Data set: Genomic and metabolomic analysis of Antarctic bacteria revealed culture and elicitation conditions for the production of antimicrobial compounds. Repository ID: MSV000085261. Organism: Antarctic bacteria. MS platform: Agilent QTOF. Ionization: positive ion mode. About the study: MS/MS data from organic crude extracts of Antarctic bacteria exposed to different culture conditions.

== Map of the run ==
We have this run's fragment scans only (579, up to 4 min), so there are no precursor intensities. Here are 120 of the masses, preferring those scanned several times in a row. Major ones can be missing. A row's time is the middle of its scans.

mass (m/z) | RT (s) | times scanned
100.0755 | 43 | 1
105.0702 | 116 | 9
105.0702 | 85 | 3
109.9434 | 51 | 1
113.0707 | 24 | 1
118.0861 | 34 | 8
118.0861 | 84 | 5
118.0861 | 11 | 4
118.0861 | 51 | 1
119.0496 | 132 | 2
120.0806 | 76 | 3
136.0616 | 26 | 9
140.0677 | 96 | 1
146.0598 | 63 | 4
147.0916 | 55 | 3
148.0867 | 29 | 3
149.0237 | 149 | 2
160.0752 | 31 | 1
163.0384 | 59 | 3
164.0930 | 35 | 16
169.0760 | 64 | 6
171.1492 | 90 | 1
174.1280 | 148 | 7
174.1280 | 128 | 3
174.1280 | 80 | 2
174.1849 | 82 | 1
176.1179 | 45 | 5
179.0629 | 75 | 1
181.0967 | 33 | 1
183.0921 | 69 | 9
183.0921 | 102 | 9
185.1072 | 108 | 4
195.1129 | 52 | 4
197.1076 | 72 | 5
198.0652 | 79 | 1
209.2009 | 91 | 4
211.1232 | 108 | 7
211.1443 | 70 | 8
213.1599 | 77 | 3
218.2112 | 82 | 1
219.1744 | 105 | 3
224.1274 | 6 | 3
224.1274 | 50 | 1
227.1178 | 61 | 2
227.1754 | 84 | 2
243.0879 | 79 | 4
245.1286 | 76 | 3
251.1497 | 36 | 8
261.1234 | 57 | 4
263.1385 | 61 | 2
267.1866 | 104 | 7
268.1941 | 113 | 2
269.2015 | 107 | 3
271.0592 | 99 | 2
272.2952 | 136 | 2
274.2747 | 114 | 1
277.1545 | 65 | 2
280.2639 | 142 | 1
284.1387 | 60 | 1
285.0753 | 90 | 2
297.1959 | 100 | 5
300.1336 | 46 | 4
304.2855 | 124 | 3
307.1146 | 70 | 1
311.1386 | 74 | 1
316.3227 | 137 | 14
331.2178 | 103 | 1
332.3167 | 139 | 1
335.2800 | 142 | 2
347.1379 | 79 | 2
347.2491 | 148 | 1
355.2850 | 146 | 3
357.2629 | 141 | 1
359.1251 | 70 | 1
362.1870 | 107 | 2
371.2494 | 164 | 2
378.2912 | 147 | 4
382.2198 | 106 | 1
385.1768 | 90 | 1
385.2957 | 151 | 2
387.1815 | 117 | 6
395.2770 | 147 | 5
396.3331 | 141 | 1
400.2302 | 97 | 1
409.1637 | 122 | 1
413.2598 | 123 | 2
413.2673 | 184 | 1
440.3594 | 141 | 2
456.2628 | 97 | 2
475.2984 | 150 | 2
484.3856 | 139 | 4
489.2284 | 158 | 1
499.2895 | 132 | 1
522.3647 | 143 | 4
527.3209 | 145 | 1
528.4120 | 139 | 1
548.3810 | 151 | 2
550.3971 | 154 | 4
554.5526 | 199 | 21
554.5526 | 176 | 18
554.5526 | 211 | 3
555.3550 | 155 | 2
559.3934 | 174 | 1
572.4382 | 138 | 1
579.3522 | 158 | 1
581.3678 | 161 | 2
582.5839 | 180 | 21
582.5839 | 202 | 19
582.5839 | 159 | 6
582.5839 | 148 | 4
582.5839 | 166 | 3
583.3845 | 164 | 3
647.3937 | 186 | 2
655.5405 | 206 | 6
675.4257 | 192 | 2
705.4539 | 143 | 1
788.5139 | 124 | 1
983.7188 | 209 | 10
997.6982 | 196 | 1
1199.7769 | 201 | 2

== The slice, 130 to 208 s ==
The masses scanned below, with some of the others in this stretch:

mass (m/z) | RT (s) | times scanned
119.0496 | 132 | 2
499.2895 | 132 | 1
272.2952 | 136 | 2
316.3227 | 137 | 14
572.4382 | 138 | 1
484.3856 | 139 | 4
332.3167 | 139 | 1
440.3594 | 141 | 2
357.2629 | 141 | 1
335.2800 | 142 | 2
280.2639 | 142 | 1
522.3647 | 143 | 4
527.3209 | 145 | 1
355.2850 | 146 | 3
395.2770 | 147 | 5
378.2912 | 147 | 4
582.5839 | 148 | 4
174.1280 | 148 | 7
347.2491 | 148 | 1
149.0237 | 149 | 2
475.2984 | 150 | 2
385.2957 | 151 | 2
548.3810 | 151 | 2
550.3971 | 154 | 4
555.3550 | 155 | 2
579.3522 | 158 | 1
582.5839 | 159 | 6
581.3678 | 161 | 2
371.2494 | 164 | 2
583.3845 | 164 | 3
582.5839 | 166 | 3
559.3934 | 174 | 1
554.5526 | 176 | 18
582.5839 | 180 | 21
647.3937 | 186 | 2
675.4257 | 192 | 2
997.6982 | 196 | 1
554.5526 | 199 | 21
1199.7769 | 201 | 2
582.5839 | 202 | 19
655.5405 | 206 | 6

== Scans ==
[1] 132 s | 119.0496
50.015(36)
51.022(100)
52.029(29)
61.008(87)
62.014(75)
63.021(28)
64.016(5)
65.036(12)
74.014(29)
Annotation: Likely formula C8H6O ([M+H]+, ion C8H7O+).
Fragment ions: m/z 51.022 C4H3+ loss of C4H4O

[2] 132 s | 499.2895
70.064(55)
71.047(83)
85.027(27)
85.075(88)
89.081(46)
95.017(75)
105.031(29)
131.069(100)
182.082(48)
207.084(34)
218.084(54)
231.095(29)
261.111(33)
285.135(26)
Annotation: Low-mass fragments fit 85.075 C4H9N2+, 70.064 C4H8N+. Commonly read as 70.064 (proline immonium), though other structures fit.

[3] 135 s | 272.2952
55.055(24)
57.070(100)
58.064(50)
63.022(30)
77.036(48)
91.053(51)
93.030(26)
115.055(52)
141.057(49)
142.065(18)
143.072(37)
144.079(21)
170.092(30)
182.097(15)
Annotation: Ion formula probably C17H38NO+. This scan alone may not settle the call.

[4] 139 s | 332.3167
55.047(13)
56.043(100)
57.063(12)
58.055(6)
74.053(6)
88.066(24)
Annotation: Ion formula C19H42NO3+; adduct and structure open. This scan alone may not settle the call. Much of the strong signal is not assigned to this ion.

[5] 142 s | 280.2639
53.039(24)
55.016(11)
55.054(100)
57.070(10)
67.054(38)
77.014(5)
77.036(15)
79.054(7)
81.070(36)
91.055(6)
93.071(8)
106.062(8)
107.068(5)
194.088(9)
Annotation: Ion formula C18H34NO+; adduct and structure open.
Fragment ions: m/z 53.039 C4H5+; m/z 55.016 C3H3O+; m/z 55.054 C4H7+; m/z 57.070 C4H9+; m/z 67.054 C5H7+; m/z 79.054 C6H7+; m/z 81.070 C6H9+; m/z 91.055 C7H7+; m/z 93.071 C7H9+

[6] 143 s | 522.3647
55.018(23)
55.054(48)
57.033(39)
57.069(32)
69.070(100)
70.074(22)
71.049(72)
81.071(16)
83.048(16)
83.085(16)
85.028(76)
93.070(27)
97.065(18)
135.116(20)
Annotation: Likely formula C26H48O9 ([M+NH4]+, ion C26H52NO9+).
Fragment ions: m/z 55.018 C3H3O+; m/z 55.054 C4H7+; m/z 57.033 C3H5O+; m/z 57.069 C4H9+; m/z 69.070 C5H9+; m/z 71.049 C4H7O+; m/z 81.071 C6H9+; m/z 83.048 C5H7O+; m/z 83.085 C6H11+; m/z 85.028 C4H5O2+; m/z 93.070 C7H9+; m/z 97.065 C6H9O+; m/z 135.116 C10H15+

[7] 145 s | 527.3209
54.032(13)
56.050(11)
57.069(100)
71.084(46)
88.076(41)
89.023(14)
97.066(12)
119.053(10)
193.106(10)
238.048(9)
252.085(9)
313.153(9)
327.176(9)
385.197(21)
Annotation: Comes out with scan 6, and together they fit one molecule, C26H48O9, as [M+NH4]+ there and [M+Na]+ here. That would make the ion C26H48NaO9+.
Fragment ions: m/z 57.069 C4H9+; m/z 71.084 C5H11+; m/z 89.023 C3H5O3+; m/z 97.066 C6H9O+; m/z 193.106 C8H17O5+

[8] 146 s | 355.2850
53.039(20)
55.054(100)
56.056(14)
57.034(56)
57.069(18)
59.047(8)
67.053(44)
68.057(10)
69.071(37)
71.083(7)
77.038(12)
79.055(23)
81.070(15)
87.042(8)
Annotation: Ion formula C21H39O4+; adduct and structure open.
Fragment ions: m/z 53.039 C4H5+; m/z 55.054 C4H7+; m/z 57.034 C3H5O+; m/z 57.069 C4H9+; m/z 67.053 C5H7+; m/z 69.071 C5H9+; m/z 77.038 C6H5+; m/z 79.055 C6H7+; m/z 81.070 C6H9+; m/z 87.042 C4H7O2+

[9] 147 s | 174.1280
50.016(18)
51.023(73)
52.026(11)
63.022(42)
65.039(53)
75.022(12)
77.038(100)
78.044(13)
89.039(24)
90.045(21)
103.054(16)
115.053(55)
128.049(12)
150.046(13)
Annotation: Ion formula C12H16N+; adduct and structure open.
Fragment ions: m/z 51.023 C4H3+; m/z 63.022 C5H3+; m/z 65.039 C5H5+; m/z 77.038 C6H5+ loss of C6H11N; m/z 89.039 C7H5+ loss of C5H11N; m/z 103.054 C8H7+ loss of C4H9N; m/z 115.053 C9H7+ loss of C3H9N

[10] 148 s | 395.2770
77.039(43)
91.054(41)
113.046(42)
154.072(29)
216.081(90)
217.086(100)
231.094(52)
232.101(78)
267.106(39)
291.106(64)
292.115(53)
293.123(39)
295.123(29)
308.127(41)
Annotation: Ion formula probably C23H39O5+. This scan alone may not settle the call. Much of the strong signal is not assigned to this ion.

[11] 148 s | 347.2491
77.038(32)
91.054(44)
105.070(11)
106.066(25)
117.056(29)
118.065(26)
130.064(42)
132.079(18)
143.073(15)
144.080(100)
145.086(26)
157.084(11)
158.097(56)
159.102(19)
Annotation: Ion formula probably C24H31N2+.
Ranked candidates for C24H30N2 [M+H]+: 0.16 CC1=CC(C)(C)Nc2ccc(C3(C)CC(C)(C)Nc4ccccc43)cc21; 0.84 not listed
Fragment ions: m/z 77.038 C6H5+; m/z 91.054 C7H7+; m/z 105.070 C8H9+; m/z 106.066 C7H8N+; m/z 118.065 C8H8N+; m/z 130.064 C9H8N+; m/z 132.079 C9H10N+; m/z 144.080 C10H10N+; m/z 158.097 C11H12N+

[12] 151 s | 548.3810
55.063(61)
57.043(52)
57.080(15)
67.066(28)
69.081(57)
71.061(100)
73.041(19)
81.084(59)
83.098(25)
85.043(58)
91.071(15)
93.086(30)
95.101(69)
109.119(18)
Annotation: Ion formula probably C28H54NO9+. This scan alone may not settle the call. Much of the strong signal is not assigned to this ion.

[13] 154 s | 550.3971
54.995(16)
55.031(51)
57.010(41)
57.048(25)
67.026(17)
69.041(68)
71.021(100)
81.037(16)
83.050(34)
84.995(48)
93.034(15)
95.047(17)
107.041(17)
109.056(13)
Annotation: Ion formula C28H56NO9+; adduct and structure open. This scan alone may not settle the call. Much of the strong signal is not assigned to this ion.

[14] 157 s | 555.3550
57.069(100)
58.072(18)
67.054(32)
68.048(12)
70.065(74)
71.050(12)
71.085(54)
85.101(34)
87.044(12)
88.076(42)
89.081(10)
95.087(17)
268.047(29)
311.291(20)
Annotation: Low-mass fragments fit 95.087 C7H11+, 88.076 C4H10NO+, 87.044 C4H7O2+, 85.101 C6H13+, 71.085 C5H11+, 70.065 C4H8N+, 57.069 C4H9+. Commonly read as 70.065 (proline immonium), though other structures fit.

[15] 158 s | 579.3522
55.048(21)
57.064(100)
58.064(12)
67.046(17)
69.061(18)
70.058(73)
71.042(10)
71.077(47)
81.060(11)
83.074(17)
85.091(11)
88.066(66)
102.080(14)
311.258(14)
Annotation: Ion formula probably C32H51O9+. This scan alone may not settle the call. Much of the strong signal is not assigned to this ion.

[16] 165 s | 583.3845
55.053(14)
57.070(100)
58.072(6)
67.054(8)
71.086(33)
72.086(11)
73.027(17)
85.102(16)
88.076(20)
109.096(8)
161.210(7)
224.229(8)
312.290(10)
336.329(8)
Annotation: Low-mass fragments fit 88.076 C4H10NO+, 85.102 C6H13+, 73.027 C3H5O2+, 71.086 C5H11+, 57.070 C4H9+, 55.053 C4H7+.

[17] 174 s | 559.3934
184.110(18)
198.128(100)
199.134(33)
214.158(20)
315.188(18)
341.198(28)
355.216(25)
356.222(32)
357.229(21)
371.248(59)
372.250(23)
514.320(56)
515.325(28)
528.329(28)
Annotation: No annotation.

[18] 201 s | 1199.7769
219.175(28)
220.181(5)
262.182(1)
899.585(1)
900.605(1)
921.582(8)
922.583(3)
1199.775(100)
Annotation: Best structure, with high confidence: Antioxidant 1010, CC(C)(C)c1cc(CCC(=O)OCC(COC(=O)CCc2cc(C(C)(C)C)c(O)c(C(C)(C)C)c2)(COC(=O)CCc2cc(C(C)(C)C)c(O)c(C(C)(C)C)c2)COC(=O)CCc2cc(C(C)(C)C)c(O)c(C(C)(C)C)c2)cc(C(C)(C)C)c1O (C73H108O12, [M+Na]+).
Ranked candidates for C73H108O12 [M+Na]+: 0.92 Antioxidant 1010, CC(C)(C)c1cc(CCC(=O)OCC(COC(=O)CCc2cc(C(C)(C)C)c(O)c(C(C)(C)C)c2)(COC(=O)CCc2cc(C(C)(C)C)c(O)c(C(C)(C)C)c2)COC(=O)CCc2cc(C(C)(C)C)c(O)c(C(C)(C)C)c2)cc(C(C)(C)C)c1O; 0.08 not listed
Fragment ions: m/z 219.175 C15H23O+ (piece *Cc1cc(C(C)(C)C)c(O)c(C(C)(C)C)c1); m/z 1199.775 precursor

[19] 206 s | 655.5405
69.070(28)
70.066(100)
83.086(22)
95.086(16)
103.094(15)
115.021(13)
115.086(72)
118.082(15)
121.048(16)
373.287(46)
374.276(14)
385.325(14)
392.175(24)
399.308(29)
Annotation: Low-mass fragments fit 115.086 C5H11N2O+, 95.086 C7H11+, 83.086 C6H11+, 70.066 C4H8N+, 69.070 C5H9+. Commonly read as 70.066 (proline immonium), though other structures fit.

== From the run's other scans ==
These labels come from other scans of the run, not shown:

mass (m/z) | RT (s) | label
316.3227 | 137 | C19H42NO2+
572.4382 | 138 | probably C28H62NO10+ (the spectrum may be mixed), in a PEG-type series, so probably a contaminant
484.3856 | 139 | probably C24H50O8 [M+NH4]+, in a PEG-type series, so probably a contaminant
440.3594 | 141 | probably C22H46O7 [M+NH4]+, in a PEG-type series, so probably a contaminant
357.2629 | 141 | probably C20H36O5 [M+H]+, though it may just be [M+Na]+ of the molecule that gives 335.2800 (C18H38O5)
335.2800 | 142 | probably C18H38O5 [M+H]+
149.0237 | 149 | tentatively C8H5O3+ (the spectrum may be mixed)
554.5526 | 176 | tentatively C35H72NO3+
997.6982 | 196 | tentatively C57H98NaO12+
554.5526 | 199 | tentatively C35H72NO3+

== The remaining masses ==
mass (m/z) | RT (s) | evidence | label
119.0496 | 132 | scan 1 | probably C8H6O [M+H]+
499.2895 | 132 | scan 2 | unknown
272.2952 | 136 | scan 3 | tentatively C17H38NO+
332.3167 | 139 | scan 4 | probably C19H42NO3+ (the spectrum may be mixed)
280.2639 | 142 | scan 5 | C18H34NO+
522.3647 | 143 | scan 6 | probably C26H48O9 [M+NH4]+
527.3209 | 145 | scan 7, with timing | probably [M+Na]+ of the molecule that gives 522.3647 (C26H48O9)
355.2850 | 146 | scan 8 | C21H39O4+
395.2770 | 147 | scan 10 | tentatively C23H39O5+ (the spectrum may be mixed)
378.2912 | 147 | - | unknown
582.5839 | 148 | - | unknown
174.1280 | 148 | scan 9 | C12H16N+
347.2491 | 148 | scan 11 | tentatively C24H31N2+
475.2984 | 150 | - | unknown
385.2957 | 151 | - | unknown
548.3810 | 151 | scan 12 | tentatively C28H54NO9+ (the spectrum may be mixed)
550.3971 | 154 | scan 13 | probably C28H56NO9+ (the spectrum may be mixed)
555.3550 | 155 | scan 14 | unknown
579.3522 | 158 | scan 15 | tentatively C32H51O9+ (the spectrum may be mixed)
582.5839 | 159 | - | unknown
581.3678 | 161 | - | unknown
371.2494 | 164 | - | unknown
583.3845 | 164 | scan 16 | unknown
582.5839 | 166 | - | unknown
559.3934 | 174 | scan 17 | unknown
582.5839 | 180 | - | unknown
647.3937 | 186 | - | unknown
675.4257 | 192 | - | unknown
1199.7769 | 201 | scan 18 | Antioxidant 1010, C73H108O12 [M+Na]+, usually a lab contaminant
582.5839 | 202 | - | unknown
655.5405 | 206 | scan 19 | unknown

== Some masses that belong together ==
- At 143 s, 2 masses probably come from one molecule, C26H48O9: 522.3647 [M+NH4]+ and 527.3209 [M+Na]+.